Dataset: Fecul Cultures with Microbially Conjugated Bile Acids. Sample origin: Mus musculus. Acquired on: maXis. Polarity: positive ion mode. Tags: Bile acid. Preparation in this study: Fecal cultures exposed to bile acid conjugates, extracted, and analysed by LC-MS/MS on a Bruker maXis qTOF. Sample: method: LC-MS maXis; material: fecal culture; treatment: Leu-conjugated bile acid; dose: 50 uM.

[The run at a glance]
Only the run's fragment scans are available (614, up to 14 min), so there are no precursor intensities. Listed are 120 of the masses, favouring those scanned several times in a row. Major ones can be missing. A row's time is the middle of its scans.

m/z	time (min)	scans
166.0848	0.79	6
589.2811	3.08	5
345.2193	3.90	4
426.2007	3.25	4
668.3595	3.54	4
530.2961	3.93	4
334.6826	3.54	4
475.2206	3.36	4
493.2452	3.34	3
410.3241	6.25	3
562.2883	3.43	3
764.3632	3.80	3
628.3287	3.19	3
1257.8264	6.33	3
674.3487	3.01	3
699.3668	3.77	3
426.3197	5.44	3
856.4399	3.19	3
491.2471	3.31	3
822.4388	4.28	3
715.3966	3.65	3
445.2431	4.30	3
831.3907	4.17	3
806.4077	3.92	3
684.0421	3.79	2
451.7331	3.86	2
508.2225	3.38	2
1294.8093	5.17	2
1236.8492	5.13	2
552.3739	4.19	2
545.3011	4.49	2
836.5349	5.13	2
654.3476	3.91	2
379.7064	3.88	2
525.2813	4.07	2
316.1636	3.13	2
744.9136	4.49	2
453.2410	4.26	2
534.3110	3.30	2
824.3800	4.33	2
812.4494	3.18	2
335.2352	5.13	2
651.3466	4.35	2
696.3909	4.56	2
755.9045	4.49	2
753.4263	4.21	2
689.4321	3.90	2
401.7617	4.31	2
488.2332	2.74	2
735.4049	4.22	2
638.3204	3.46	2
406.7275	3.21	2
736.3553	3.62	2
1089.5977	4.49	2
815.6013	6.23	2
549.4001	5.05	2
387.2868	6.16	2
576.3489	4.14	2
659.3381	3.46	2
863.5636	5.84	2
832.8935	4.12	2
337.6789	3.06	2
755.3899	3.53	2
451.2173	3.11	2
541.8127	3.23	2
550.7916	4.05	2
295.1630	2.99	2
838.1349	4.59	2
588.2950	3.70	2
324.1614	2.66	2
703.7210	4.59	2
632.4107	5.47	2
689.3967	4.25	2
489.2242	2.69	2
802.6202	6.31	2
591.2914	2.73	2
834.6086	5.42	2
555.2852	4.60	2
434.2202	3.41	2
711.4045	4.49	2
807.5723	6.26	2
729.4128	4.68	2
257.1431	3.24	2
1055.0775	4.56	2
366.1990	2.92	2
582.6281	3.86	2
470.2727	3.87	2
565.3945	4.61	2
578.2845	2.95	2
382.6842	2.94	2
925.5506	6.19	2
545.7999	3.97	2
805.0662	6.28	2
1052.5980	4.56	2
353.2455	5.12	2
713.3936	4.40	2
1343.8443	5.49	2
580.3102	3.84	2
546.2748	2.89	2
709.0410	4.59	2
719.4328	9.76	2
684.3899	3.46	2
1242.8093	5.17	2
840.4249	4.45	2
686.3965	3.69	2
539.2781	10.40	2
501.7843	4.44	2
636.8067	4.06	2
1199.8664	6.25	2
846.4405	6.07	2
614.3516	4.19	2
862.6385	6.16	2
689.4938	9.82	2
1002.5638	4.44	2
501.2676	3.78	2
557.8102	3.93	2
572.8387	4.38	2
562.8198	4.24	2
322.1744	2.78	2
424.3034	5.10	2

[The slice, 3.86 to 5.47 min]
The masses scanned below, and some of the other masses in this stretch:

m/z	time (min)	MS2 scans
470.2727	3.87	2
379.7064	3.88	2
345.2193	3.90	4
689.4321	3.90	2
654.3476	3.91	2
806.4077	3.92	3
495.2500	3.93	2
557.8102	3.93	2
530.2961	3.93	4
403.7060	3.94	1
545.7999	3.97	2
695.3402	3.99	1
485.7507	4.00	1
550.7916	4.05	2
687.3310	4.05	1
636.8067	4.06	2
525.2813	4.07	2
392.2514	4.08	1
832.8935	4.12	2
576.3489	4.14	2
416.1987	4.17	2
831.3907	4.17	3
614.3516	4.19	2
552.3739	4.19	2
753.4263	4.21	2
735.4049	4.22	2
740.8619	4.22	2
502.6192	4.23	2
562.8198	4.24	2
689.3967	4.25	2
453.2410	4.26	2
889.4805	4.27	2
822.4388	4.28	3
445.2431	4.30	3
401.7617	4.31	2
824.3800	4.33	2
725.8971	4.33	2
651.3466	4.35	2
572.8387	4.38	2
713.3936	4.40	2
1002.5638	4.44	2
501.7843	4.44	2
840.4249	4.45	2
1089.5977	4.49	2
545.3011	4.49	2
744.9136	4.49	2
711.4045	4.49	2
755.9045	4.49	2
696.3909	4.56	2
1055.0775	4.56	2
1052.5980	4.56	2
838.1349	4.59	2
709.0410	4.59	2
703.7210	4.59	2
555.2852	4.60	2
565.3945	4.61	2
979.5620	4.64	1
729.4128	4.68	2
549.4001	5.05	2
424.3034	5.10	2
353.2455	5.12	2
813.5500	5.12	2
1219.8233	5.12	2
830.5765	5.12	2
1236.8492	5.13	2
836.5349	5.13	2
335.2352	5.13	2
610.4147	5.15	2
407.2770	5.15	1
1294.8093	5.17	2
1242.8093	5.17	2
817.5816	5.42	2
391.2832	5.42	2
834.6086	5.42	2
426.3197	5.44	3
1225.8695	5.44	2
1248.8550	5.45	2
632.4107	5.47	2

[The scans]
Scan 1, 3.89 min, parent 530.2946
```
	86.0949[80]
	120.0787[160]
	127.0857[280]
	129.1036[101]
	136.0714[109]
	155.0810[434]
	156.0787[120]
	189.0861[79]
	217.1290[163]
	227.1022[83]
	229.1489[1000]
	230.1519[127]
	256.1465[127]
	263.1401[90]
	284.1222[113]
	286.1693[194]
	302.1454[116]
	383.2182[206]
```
Tentatively CCC(C)C(NC(=O)C1CCCN1C(=O)CNC(=O)C1CCCN1C(=O)C(N)Cc1ccccc1)C(=O)O or a related isomer (C27H39N5O6, [M+H]+). Class: Polypeptides. A better scan would help confirm this.
Ranked candidates for C27H39N5O6 [M+H]+: CCC(C)C(NC(=O)C1CCCN1C(=O)CNC(=O)C1CCCN1C(=O)C(N)Cc1ccccc1)C(=O)O, p=33% | CC(C)CC(NC(=O)C1CCCN1C(=O)CNC(=O)C1CCCN1C(=O)C(N)Cc1ccccc1)C(=O)O (in silico), p=7% | CCC(C)C(NC(=O)C1CCCN1C(=O)C(Cc1ccccc1)NC(=O)C1CCCN1C(=O)CN)C(=O)O, p=3% | not listed, p=57%
Assigned peaks: 86.0949: C5H12N+ | 120.0787: C8H10N+ | 127.0857: C6H11N2O+ | 136.0714: C3H10N3O3+ | 155.0810: C7H11N2O2+ | 156.0787: C11H10N+ | 189.0861: C7H13N2O4+ | 256.1465: C8H22N3O6+ | 263.1401: C19H19O+ | 286.1693: C8H24N5O6+

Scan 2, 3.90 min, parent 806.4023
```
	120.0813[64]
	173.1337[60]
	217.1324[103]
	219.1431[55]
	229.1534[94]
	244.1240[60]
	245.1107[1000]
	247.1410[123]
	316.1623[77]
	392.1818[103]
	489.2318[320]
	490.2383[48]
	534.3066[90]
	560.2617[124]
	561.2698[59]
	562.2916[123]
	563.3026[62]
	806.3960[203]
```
Tentatively CC(NC(=O)C(NC(=O)C(N)Cc1ccccc1)C(C)C)C(=O)N1CCCC1C(=O)NC(Cc1ccccc1)C(=O)N1CCCC1C(=O)NC(CCC(=O)O)C(=O)O or a related isomer (C41H55N7O10, [M+H]+). Class: Carboxylic acids and derivatives.
Assigned peaks: 120.0813: C8H10N+ | 217.1324: C13H17N2O+ | 219.1431: C8H19N4O3+ | 229.1534: C11H21N2O3+ | 247.1410: C14H19N2O2+ | 316.1623: C17H22N3O3+ | 806.3960: precursor

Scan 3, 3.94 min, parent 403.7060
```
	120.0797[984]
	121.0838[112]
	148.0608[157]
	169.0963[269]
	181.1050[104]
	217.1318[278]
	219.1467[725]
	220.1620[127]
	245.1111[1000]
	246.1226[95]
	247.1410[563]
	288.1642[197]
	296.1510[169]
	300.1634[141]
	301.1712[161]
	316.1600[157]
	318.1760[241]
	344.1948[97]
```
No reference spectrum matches. No formula scored well.

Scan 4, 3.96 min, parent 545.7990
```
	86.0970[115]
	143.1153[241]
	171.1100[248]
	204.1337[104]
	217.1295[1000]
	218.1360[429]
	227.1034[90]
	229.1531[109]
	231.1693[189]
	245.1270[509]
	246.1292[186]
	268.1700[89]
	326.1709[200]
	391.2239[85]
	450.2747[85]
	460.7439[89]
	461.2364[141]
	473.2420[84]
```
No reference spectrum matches. No formula scored well. By mass alone: 86.0970 C5H12N+.

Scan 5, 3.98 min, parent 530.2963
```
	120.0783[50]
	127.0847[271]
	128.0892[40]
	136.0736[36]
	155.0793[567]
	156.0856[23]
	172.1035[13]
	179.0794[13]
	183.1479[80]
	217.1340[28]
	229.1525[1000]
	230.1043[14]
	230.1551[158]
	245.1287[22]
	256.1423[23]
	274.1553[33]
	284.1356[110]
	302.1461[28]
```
Ion formula C27H40N5O6+; adduct and structure open. Class: Polypeptides.
Assigned peaks: 120.0783: C8H10N+ | 127.0847: C6H11N2O+ | 155.0793: C7H11N2O2+ | 183.1479: C10H19N2O+ | 229.1525: C11H21N2O3+

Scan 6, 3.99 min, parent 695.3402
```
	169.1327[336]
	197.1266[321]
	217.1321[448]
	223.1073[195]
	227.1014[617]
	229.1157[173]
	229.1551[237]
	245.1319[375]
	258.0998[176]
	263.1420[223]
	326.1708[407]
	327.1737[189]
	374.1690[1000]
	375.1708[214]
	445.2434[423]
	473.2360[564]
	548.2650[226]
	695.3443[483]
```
Ion C35H47N6O9+, likely [M+H]+ of C35H46N6O9; structure open. A better scan would help confirm this.
Ranked candidates for C35H46N6O9 [M+H]+: CC(C)C(NC(=O)C(CCC(=O)O)NC(=O)C1CCCN1C(=O)C(N)Cc1ccccc1)C(=O)NC(Cc1ccccc1)C(=O)NCC(=O)O (in silico), p=18% | not listed, p=82%
Assigned peaks: 169.1327: C9H17N2O+ | 197.1266: C10H17N2O2+ | 217.1321: C13H17N2O+ | 229.1551: C16H21O+

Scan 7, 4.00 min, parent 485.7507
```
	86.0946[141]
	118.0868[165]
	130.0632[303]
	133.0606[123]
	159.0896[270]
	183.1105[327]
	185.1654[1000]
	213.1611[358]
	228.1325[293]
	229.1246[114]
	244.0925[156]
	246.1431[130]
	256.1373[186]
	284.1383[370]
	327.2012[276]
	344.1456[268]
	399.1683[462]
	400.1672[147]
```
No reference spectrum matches. No formula scored well. By mass alone: 118.0868 C5H12NO2+, 86.0946 C5H12N+.

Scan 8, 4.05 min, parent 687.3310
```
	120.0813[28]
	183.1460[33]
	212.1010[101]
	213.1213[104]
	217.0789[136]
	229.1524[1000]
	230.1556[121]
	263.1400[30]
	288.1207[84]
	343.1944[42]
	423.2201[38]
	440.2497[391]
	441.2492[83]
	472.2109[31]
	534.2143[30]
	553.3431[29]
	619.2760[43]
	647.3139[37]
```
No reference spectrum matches. No formula scored well.

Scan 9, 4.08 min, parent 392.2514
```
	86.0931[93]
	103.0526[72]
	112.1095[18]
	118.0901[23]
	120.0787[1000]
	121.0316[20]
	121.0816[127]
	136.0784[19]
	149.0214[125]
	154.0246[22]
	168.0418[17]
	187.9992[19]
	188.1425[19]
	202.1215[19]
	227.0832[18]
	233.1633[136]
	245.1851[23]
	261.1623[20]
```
Tentatively Phe-Leu-Ile, CCC(C)C(NC(=O)C(CC(C)C)NC(=O)C(N)Cc1ccccc1)C(=O)O or a related isomer (C21H33N3O4, [M+H]+). Class: Polypeptides.
Assigned peaks: 103.0526: C8H7+ | 120.0787: C8H10N+ | 149.0214: C8H5O3+ | 233.1633: C14H21N2O+

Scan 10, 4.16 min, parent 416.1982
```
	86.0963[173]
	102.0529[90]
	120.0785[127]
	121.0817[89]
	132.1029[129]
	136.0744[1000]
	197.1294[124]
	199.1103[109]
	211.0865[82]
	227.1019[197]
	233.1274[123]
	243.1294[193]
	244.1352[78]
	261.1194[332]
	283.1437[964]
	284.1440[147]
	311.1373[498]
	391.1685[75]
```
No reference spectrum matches. No formula scored well. By mass alone: 102.0529 C4H8NO2+, 86.0963 C5H12N+.

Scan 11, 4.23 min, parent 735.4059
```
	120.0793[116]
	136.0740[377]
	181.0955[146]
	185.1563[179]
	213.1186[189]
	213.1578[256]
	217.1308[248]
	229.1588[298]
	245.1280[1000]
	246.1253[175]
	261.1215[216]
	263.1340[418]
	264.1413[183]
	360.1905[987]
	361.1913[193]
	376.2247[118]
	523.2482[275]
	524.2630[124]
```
Tentatively CC(C)CC(N)C(=O)NC(C(=O)NC(Cc1ccc(O)cc1)C(=O)N1CCCC1C(=O)NC(Cc1ccccc1)C(=O)N1CCCC1C(=O)O)C(C)C or a related isomer (C39H54N6O8, [M+H]+). Class: Polypeptides.
Ranked candidates for C39H54N6O8 [M+H]+: CC(C)CC(N)C(=O)NC(C(=O)NC(Cc1ccc(O)cc1)C(=O)N1CCCC1C(=O)NC(Cc1ccccc1)C(=O)N1CCCC1C(=O)O)C(C)C, p=38% | CCC(C)C(NC(=O)C(N)C(C)C)C(=O)NC(Cc1ccc(O)cc1)C(=O)N1CCCC1C(=O)NC(Cc1ccccc1)C(=O)N1CCCC1C(=O)O (in silico), p=3% | not listed, p=59%
Assigned peaks: 120.0793: C8H10N+ | 136.0740: C8H10NO+ | 181.0955: C9H13N2O2+ | 213.1186: C5H17N4O5+ | 213.1578: C11H21N2O2+ | 217.1308: C13H17N2O+ | 229.1588: C16H21O+ | 246.1253: C18H16N+ | 261.1215: C14H17N2O3+

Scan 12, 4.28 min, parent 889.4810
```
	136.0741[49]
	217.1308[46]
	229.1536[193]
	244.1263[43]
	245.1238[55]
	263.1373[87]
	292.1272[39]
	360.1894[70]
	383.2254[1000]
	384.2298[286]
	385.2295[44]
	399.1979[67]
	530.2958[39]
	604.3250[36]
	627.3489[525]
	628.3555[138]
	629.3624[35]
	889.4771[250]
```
Ion C46H65N8O10+, likely [M+H]+ of C46H64N8O10; structure open.
Ranked candidates for C46H64N8O10 [M+H]+: CCC(C)C(NC(=O)C1CCCN1C(=O)CNC(=O)C1CCCN1C(=O)C(Cc1ccccc1)NC(=O)C1CCCN1C(=O)C(Cc1ccc(O)cc1)NC(=O)C(N)C(C)C)C(=O)O, p=17% | not listed, p=83%
Assigned peaks: 136.0741: C8H10NO+ | 217.1308: C13H17N2O+ | 889.4771: precursor

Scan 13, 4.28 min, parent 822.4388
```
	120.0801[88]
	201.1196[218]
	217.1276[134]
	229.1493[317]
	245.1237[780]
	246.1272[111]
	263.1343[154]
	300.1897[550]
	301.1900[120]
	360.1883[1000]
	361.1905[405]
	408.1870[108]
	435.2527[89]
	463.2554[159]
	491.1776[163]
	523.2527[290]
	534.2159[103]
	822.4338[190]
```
Ion C42H60N7O10+, likely [M+H]+ of C42H59N7O10; structure open. Class: Carboxylic acids and derivatives.
Ranked candidates for C42H59N7O10 [M+H]+: CC(C)CC(NC(=O)C(N)CO)C(=O)NC(C(=O)NC(Cc1ccc(O)cc1)C(=O)N1CCCC1C(=O)NC(Cc1ccccc1)C(=O)N1CCCC1C(=O)O)C(C)C (in silico), p=11% | CCC(C)C(NC(=O)C(N)CO)C(=O)NC(C(=O)NC(Cc1ccc(O)cc1)C(=O)N1CCCC1C(=O)NC(Cc1ccccc1)C(=O)N1CCCC1C(=O)O)C(C)C (in silico), p=4% | not listed, p=85%
Assigned peaks: 120.0801: C8H10N+ | 217.1276: C8H17N4O3+ | 822.4338: precursor

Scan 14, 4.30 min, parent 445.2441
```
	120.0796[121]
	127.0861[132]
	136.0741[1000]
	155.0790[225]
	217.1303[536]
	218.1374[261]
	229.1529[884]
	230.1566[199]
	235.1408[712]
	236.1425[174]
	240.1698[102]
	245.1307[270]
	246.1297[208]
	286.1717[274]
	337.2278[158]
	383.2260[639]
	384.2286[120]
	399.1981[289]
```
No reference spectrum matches. No formula scored well. Precursor loses C2H6O to 399.1981.

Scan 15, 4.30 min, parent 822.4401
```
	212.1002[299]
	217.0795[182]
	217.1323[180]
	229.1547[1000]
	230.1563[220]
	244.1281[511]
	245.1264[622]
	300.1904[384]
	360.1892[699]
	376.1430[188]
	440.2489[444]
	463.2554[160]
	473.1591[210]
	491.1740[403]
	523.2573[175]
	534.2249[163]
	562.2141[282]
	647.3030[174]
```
Ion C42H60N7O10+, likely [M+H]+ of C42H59N7O10; structure open. A better scan would help confirm this.
Ranked candidates for C42H59N7O10 [M+H]+: CC(C)CC(NC(=O)C(N)CO)C(=O)NC(C(=O)NC(Cc1ccc(O)cc1)C(=O)N1CCCC1C(=O)NC(Cc1ccccc1)C(=O)N1CCCC1C(=O)O)C(C)C (in silico), p=8% | CCC(C)C(NC(=O)C(N)CO)C(=O)NC(C(=O)NC(Cc1ccc(O)cc1)C(=O)N1CCCC1C(=O)NC(Cc1ccccc1)C(=O)N1CCCC1C(=O)O)C(C)C (in silico), p=3% | not listed, p=89%
Assigned peaks: 212.1002: C9H14N3O3+ | 217.1323: C13H17N2O+ | 245.1264: C14H17N2O2+

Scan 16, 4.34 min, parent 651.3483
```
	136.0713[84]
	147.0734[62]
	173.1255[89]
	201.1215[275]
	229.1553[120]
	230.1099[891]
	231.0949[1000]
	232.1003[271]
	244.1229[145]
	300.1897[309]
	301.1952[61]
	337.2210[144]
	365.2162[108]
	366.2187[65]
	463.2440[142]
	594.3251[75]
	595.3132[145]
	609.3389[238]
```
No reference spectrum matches. No formula scored well. Precursor loses C2H2O to 609.3389. By mass alone: 147.0734 C5H11N2O3+.

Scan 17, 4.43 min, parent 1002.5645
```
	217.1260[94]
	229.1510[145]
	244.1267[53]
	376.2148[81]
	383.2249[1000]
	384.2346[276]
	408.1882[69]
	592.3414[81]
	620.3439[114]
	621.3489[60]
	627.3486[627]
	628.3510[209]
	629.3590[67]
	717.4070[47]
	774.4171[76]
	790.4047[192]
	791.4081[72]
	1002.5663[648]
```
Ion C52H76N9O11+, likely [M+H]+ of C52H75N9O11; structure open.
Assigned peaks: 217.1260: C8H17N4O3+ | 1002.5663: precursor

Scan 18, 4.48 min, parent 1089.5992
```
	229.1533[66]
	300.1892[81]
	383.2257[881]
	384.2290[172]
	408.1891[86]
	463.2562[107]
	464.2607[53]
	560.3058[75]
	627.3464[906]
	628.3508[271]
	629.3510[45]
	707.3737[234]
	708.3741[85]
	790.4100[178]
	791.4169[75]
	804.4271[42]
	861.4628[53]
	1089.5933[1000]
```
Ion C55H81N10O13+, likely [M+H]+ of C55H80N10O13; structure open. Class: Polypeptides.
Ranked candidates for C55H80N10O13 [M+H]+: CCC(C)C(NC(=O)C1CCCN1C(=O)CNC(=O)C1CCCN1C(=O)C(Cc1ccccc1)NC(=O)C1CCCN1C(=O)C(Cc1ccc(O)cc1)NC(=O)C(NC(=O)C(CC(C)C)NC(=O)C(N)CO)C(C)C)C(=O)O, p=50% | not listed, p=50%
Assigned peaks: 229.1533: C11H21N2O3+ | 1089.5933: precursor

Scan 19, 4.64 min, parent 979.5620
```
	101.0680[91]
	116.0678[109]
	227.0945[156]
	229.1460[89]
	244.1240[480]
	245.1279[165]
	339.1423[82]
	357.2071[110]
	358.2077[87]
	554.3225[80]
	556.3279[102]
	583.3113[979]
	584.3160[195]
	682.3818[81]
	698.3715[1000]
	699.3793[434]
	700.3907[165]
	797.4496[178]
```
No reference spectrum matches. No formula scored well. By mass alone: 116.0678 C5H10NO2+, 101.0680 C4H9N2O+.

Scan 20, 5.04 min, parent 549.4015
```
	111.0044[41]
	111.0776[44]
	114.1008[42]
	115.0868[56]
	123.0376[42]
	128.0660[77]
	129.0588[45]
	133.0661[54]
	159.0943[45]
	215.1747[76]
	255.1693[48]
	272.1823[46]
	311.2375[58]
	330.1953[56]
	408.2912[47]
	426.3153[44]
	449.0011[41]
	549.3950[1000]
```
Likely Arg-UDCA, CC(CCC(=O)NC(CCCNC(=N)N)C(=O)O)C1CCC2C3C(O)CC4CC(O)CCC4(C)C3CCC12C or a close isomer (C30H52N4O5, [M+H]+). Class: Steroids and steroid derivatives. A better scan would help confirm this.
Ranked candidates for C30H52N4O5 [M+H]+: Arg-UDCA, CC(CCC(=O)NC(CCCNC(=N)N)C(=O)O)C1CCC2C3C(O)CC4CC(O)CCC4(C)C3CCC12C, p=8% | Arg-DCA, CC(CCC(=O)NC(CCCNC(=N)N)C(=O)O)C1CCC2C3CCC4CC(O)CCC4(C)C3CC(O)C12C, p=4% | not listed, p=88%
Assigned peaks: 114.1008: C5H12N3+ | 115.0868: C5H11N2O+ | 123.0376: C2H7N2O4+ | 272.1823: C14H26NO4+ | 311.2375: C16H31N4O2+ | 330.1953: C15H28N3O5+ | 426.3153: C24H44NO5+ | 549.3950: precursor

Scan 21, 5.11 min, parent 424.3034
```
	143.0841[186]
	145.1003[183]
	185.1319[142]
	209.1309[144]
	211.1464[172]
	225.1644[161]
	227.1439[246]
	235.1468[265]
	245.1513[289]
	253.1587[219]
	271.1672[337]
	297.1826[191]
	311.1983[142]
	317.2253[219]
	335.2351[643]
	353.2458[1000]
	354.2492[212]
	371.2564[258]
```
[M+NH4]+ of C24H38O5; best candidate, uncertain: 7-Ketodeoxycholic acid, CC(CCC(=O)O)C1CCC2C3C(=O)CC4CC(O)CCC4(C)C3CC(O)C12C. Class: Steroids and steroid derivatives.
Ranked candidates for C24H38O5 [M+NH4]+: 7-Ketodeoxycholic acid, CC(CCC(=O)O)C1CCC2C3C(=O)CC4CC(O)CCC4(C)C3CC(O)C12C, p=65% | not listed, p=35%
Assigned peaks: 143.0841: C11H11+ | 145.1003: C11H13+ | 185.1319: C14H17+ | 209.1309: C16H17+ | 211.1464: C16H19+ | 311.1983: C21H27O2+ | 317.2253: C17H33O5+ | 335.2351: C24H31O+ | 353.2458: C24H33O2+ | 371.2564: C24H35O3+ loss of 2 H2O + NH3

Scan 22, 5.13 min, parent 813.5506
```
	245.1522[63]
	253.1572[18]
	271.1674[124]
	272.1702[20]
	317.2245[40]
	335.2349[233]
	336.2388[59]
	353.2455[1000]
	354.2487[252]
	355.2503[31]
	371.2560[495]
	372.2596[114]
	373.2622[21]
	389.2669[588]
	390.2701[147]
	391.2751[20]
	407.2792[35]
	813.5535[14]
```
Elutes with scan 21, and together they fit one molecule, C24H38O5, as [M+NH4]+ there and [2M+H]+ here. So this ion is probably C48H77O10+.
Assigned peaks: 245.1522: C16H21O2+ | 271.1674: C18H23O2+ | 335.2349: C24H31O+ | 353.2455: C24H33O2+ | 371.2560: C24H35O3+ | 389.2669: C24H37O4+

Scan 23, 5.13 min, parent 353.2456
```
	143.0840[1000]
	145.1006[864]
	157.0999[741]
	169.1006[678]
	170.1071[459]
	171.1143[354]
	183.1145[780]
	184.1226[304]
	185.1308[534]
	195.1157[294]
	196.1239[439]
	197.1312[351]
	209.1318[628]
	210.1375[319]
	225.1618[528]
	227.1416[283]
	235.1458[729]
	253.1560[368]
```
Ion formula C24H33O2+; adduct and structure open. Class: Steroids and steroid derivatives. May be an in-source fragment.
Assigned peaks: 143.0840: C11H11+ | 145.1006: C11H13+ | 157.0999: C12H13+ | 169.1006: C13H13+ | 171.1143: C13H15+ | 183.1145: C14H15+ | 185.1308: C14H17+ | 195.1157: C15H15+ | 197.1312: C15H17+ | 209.1318: C16H17+ | 225.1618: C17H21+ | 227.1416: C16H19O+ | 235.1458: C18H19+ | 253.1560: C18H21O+

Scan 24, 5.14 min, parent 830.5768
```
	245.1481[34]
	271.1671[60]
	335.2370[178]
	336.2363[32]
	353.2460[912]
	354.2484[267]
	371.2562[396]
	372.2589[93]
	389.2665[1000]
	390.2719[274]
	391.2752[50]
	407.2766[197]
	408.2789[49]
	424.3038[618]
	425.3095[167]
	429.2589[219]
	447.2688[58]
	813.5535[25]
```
Comes out with scan 21, and together they fit one molecule, C24H38O5, as [M+NH4]+ there and [2M+NH4]+ here. From this scan alone: [2M+NH4]+ of C24H38O5, probably 3-alpha-7-beta-12-keto, CC(CCC(=O)O)C1CCC2C3C(O)CC4CC(O)CCC4(C)C3CC(=O)C12C. Class: Steroids and steroid derivatives. Another ion of the same compound would help confirm this.
Assigned peaks: 271.1671: C18H23O2+ | 371.2562: C24H35O3+ | 389.2665: C24H37O4+ | 407.2766: C24H39O5+ | 424.3038: C24H42NO5+ | 429.2589: C26H37O5+

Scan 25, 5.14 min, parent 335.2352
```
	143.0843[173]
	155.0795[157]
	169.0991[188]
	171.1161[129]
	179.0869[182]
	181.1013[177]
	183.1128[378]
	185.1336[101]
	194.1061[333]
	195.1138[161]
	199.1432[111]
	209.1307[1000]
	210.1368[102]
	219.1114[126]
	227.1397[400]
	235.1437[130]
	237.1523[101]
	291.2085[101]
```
Ion formula C24H31O+; adduct and structure open. May be an in-source fragment.
Assigned peaks: 143.0843: C11H11+ | 169.0991: C13H13+ | 171.1161: C13H15+ | 181.1013: C14H13+ | 183.1128: C14H15+ | 195.1138: C15H15+ | 209.1307: C16H17+ | 227.1397: C16H19O+ | 235.1437: C18H19+ | 291.2085: C22H27+ loss of C2H4O

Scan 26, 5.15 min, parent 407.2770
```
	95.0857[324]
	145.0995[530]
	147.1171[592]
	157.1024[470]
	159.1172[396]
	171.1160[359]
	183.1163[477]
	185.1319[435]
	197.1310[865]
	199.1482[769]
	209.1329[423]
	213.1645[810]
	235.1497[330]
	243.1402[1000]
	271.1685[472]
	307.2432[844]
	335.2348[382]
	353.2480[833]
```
Appears at about the same time as scan 24, and together they fit one molecule, C24H38O5, as [2M+NH4]+ there and [M+H]+ here. [M+H]+ of C24H38O5, probably 3-alpha-7-beta-12-keto, CC(CCC(=O)O)C1CCC2C3C(O)CC4CC(O)CCC4(C)C3CC(=O)C12C. Class: Steroids and steroid derivatives.
Ranked candidates for C24H38O5 [M+H]+: 3-alpha-7-beta-12-keto, CC(CCC(=O)O)C1CCC2C3C(O)CC4CC(O)CCC4(C)C3CC(=O)C12C, p=77% | CC(CCC(=O)O)C1CC(=O)C2C3CCC4CC(O)CCC4(C)C3CC(O)C12C, p=3% | not listed, p=20%
Assigned peaks: 95.0857: C7H11+ | 145.0995: C11H13+ | 147.1171: C11H15+ | 171.1160: C13H15+ | 183.1163: C14H15+ | 185.1319: C14H17+ | 197.1310: C15H17+ | 199.1482: C15H19+ | 235.1497: C11H23O5+ | 307.2432: C16H35O5+ | 335.2348: C24H31O+ | 353.2480: C24H33O2+ loss of 3 H2O

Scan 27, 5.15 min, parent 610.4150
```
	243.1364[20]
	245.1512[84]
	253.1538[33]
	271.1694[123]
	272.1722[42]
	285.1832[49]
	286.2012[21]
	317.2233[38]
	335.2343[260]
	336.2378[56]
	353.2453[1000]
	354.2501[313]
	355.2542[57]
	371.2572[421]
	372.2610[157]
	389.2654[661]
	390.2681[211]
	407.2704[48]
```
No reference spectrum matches. Candidate ion formulas, none certain: C34H61NO6P+ 0.11.

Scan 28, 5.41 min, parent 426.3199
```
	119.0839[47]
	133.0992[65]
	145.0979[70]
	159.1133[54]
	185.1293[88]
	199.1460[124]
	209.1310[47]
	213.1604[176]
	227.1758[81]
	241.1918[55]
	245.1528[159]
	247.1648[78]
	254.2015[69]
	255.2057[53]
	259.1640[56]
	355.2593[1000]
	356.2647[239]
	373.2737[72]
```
[M+NH4]+ of C24H40O5. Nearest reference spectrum cholic acid, CC(CCC(=O)O)C1CCC2C3C(O)CC4CC(O)CCC4(C)C3CC(O)C12C; the fit is partial, so an isomer is as likely. Compound class: Lipids and lipid-like molecules / Steroids and steroid derivatives.
Assigned peaks: 119.0839: C9H11+ | 133.0992: C10H13+ | 145.0979: C11H13+ | 159.1133: C12H15+ | 185.1293: C14H17+ | 199.1460: C15H19+ | 209.1310: C16H17+ | 213.1604: C16H21+ | 227.1758: C17H23+ | 355.2593: C24H35O2+

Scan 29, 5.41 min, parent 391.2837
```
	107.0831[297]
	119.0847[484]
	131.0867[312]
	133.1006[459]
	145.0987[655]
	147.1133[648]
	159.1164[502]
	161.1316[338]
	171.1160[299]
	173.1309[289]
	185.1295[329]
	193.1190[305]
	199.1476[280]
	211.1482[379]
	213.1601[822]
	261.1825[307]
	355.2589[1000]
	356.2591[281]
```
Comes out with scan 28, and the two masses fit one molecule, C24H40O5, as [M+NH4]+ there and [M+H-H2O]+ here. So this ion is probably C24H39O4+.
Assigned peaks: 107.0831: C8H11+ | 119.0847: C9H11+ | 133.1006: C10H13+ | 145.0987: C11H13+ | 159.1164: C12H15+ | 161.1316: C12H17+ | 171.1160: C13H15+ | 173.1309: C13H17+ | 185.1295: C14H17+ | 193.1190: C12H17O2+ | 199.1476: C15H19+ | 211.1482: C16H19+ | 213.1601: C16H21+ | 261.1825: C17H25O2+ | 355.2589: C24H35O2+ loss of 2 H2O

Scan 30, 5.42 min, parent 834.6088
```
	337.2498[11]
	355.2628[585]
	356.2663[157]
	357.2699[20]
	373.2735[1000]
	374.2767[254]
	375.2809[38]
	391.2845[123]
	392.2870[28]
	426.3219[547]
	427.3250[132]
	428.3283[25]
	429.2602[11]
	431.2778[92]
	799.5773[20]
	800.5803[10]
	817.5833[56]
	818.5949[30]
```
Appears at about the same time as scan 28, and together they fit one molecule, C24H40O5, as [M+NH4]+ there and [2M+NH4]+ here. That would make the ion C48H84NO10+.
Assigned peaks: 355.2628: C24H35O2+ | 817.5833: C48H81O10+ loss of NH3

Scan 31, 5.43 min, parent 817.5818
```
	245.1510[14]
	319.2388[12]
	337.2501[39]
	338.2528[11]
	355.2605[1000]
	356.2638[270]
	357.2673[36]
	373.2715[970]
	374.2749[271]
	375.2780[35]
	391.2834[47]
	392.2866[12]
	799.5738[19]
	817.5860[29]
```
Comes out with scan 28, and the two masses fit one molecule, C24H40O5, as [M+NH4]+ there and [2M+H]+ here. That would make the ion C48H81O10+.
Assigned peaks: 355.2605: C24H35O2+ | 373.2715: C24H37O3+ | 391.2834: C24H39O4+

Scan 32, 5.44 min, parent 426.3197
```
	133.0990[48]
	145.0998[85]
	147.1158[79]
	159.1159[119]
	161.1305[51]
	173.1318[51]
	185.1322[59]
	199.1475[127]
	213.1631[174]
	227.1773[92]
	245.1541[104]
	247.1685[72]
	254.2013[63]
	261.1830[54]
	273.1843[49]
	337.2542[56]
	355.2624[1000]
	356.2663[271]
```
C24H40O5, seen as [M+NH4]+. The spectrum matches cholic acid, CC(CCC(=O)O)C1CCC2C3C(O)CC4CC(O)CCC4(C)C3CC(O)C12C (MSI level 2). (Lipids and lipid-like molecules / Steroids and steroid derivatives).
Assigned peaks: 133.0990: C10H13+ | 145.0998: C11H13+ | 147.1158: C11H15+ | 159.1159: C12H15+ | 161.1305: C12H17+ | 173.1318: C13H17+ | 185.1322: C14H17+ | 199.1475: C15H19+ | 213.1631: C16H21+ | 227.1773: C17H23+ | 355.2624: C24H35O2+

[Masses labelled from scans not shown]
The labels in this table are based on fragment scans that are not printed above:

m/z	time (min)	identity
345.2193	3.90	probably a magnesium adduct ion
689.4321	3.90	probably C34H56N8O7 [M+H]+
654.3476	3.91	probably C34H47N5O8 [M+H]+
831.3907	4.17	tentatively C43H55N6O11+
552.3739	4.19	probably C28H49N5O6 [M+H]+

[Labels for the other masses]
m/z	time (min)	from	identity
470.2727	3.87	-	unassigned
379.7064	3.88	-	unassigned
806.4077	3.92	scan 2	tentatively CC(NC(=O)C(NC(=O)C(N)Cc1ccccc1)C(C)C)C(=O)N1CCCC1C(=O)NC(Cc1ccccc1)C(=O)N1CCCC1C(=O)NC(CCC(=O)O)C(=O)O or an isomer, C41H55N7O10 [M+H]+
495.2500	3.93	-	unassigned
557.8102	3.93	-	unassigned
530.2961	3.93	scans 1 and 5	tentatively CCC(C)C(NC(=O)C1CCCN1C(=O)CNC(=O)C1CCCN1C(=O)C(N)Cc1ccccc1)C(=O)O or an isomer, C27H39N5O6 [M+H]+
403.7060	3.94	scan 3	unassigned
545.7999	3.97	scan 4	unassigned
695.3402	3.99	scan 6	probably C35H46N6O9 [M+H]+
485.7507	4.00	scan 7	unassigned
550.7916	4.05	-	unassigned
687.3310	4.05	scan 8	unassigned
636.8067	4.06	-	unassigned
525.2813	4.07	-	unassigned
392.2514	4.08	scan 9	tentatively Phe-Leu-Ile or an isomer, C21H33N3O4 [M+H]+
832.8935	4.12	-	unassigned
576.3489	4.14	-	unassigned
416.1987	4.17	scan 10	unassigned
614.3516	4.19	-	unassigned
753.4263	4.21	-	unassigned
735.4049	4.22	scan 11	tentatively CC(C)CC(N)C(=O)NC(C(=O)NC(Cc1ccc(O)cc1)C(=O)N1CCCC1C(=O)NC(Cc1ccccc1)C(=O)N1CCCC1C(=O)O)C(C)C or an isomer, C39H54N6O8 [M+H]+
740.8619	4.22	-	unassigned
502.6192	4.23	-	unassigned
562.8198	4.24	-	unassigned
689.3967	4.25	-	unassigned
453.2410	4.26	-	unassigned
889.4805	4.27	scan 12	probably C46H64N8O10 [M+H]+
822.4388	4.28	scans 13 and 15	probably C42H59N7O10 [M+H]+
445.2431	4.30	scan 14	unassigned
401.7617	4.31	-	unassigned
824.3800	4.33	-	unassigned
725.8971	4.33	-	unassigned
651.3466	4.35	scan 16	unassigned
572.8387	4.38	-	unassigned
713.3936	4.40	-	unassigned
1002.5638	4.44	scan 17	probably C52H75N9O11 [M+H]+
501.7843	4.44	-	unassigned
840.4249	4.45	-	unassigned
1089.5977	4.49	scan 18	probably C55H80N10O13 [M+H]+
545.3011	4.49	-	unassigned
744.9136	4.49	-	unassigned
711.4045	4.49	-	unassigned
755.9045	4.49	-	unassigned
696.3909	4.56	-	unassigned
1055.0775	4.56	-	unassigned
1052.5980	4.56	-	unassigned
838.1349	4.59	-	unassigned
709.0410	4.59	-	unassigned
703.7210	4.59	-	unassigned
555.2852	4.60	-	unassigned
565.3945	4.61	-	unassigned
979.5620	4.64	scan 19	unassigned
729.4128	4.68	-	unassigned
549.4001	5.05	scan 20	likely Arg-UDCA or an isomer, C30H52N4O5 [M+H]+
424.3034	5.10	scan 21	tentatively 7-Ketodeoxycholic acid, C24H38O5 [M+NH4]+
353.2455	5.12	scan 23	C24H33O2+
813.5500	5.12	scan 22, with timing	probably [2M+H]+ of the molecule that gives 424.3034 (tentatively 7-Ketodeoxycholic acid)
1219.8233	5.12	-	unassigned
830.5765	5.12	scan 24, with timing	probably [2M+NH4]+ of the molecule that gives 407.2770 (likely 3-alpha-7-beta-12-keto)
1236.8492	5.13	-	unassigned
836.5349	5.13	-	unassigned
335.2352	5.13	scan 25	C24H31O+
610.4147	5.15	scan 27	unassigned
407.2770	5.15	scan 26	likely 3-alpha-7-beta-12-keto, C24H38O5 [M+H]+
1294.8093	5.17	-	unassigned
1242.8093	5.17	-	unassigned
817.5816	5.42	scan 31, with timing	probably [2M+H]+ of the molecule that gives 426.3197 (putatively cholic acid)
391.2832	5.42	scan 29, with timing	probably [M+H-H2O]+ of the molecule that gives 426.3197 (putatively cholic acid)
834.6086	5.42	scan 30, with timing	probably [2M+NH4]+ of the molecule that gives 426.3197 (putatively cholic acid)
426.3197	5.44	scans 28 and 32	putatively cholic acid, C24H40O5 [M+NH4]+
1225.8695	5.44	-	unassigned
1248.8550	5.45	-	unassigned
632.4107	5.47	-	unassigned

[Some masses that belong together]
- At 5.10 min, 2 masses probably come from one molecule, tentatively 7-Ketodeoxycholic acid (C24H38O5): 424.3034 [M+NH4]+ and 813.5500 [2M+H]+.
- At 5.15 min, 2 masses probably come from one molecule, likely 3-alpha-7-beta-12-keto (C24H38O5): 407.2770 [M+H]+ and 830.5765 [2M+NH4]+.
- At 5.44 min, 4 masses probably come from one molecule, putatively cholic acid (C24H40O5): 426.3197 [M+NH4]+, 391.2832 [M+H-H2O]+, 817.5816 [2M+H]+ and 834.6086 [2M+NH4]+.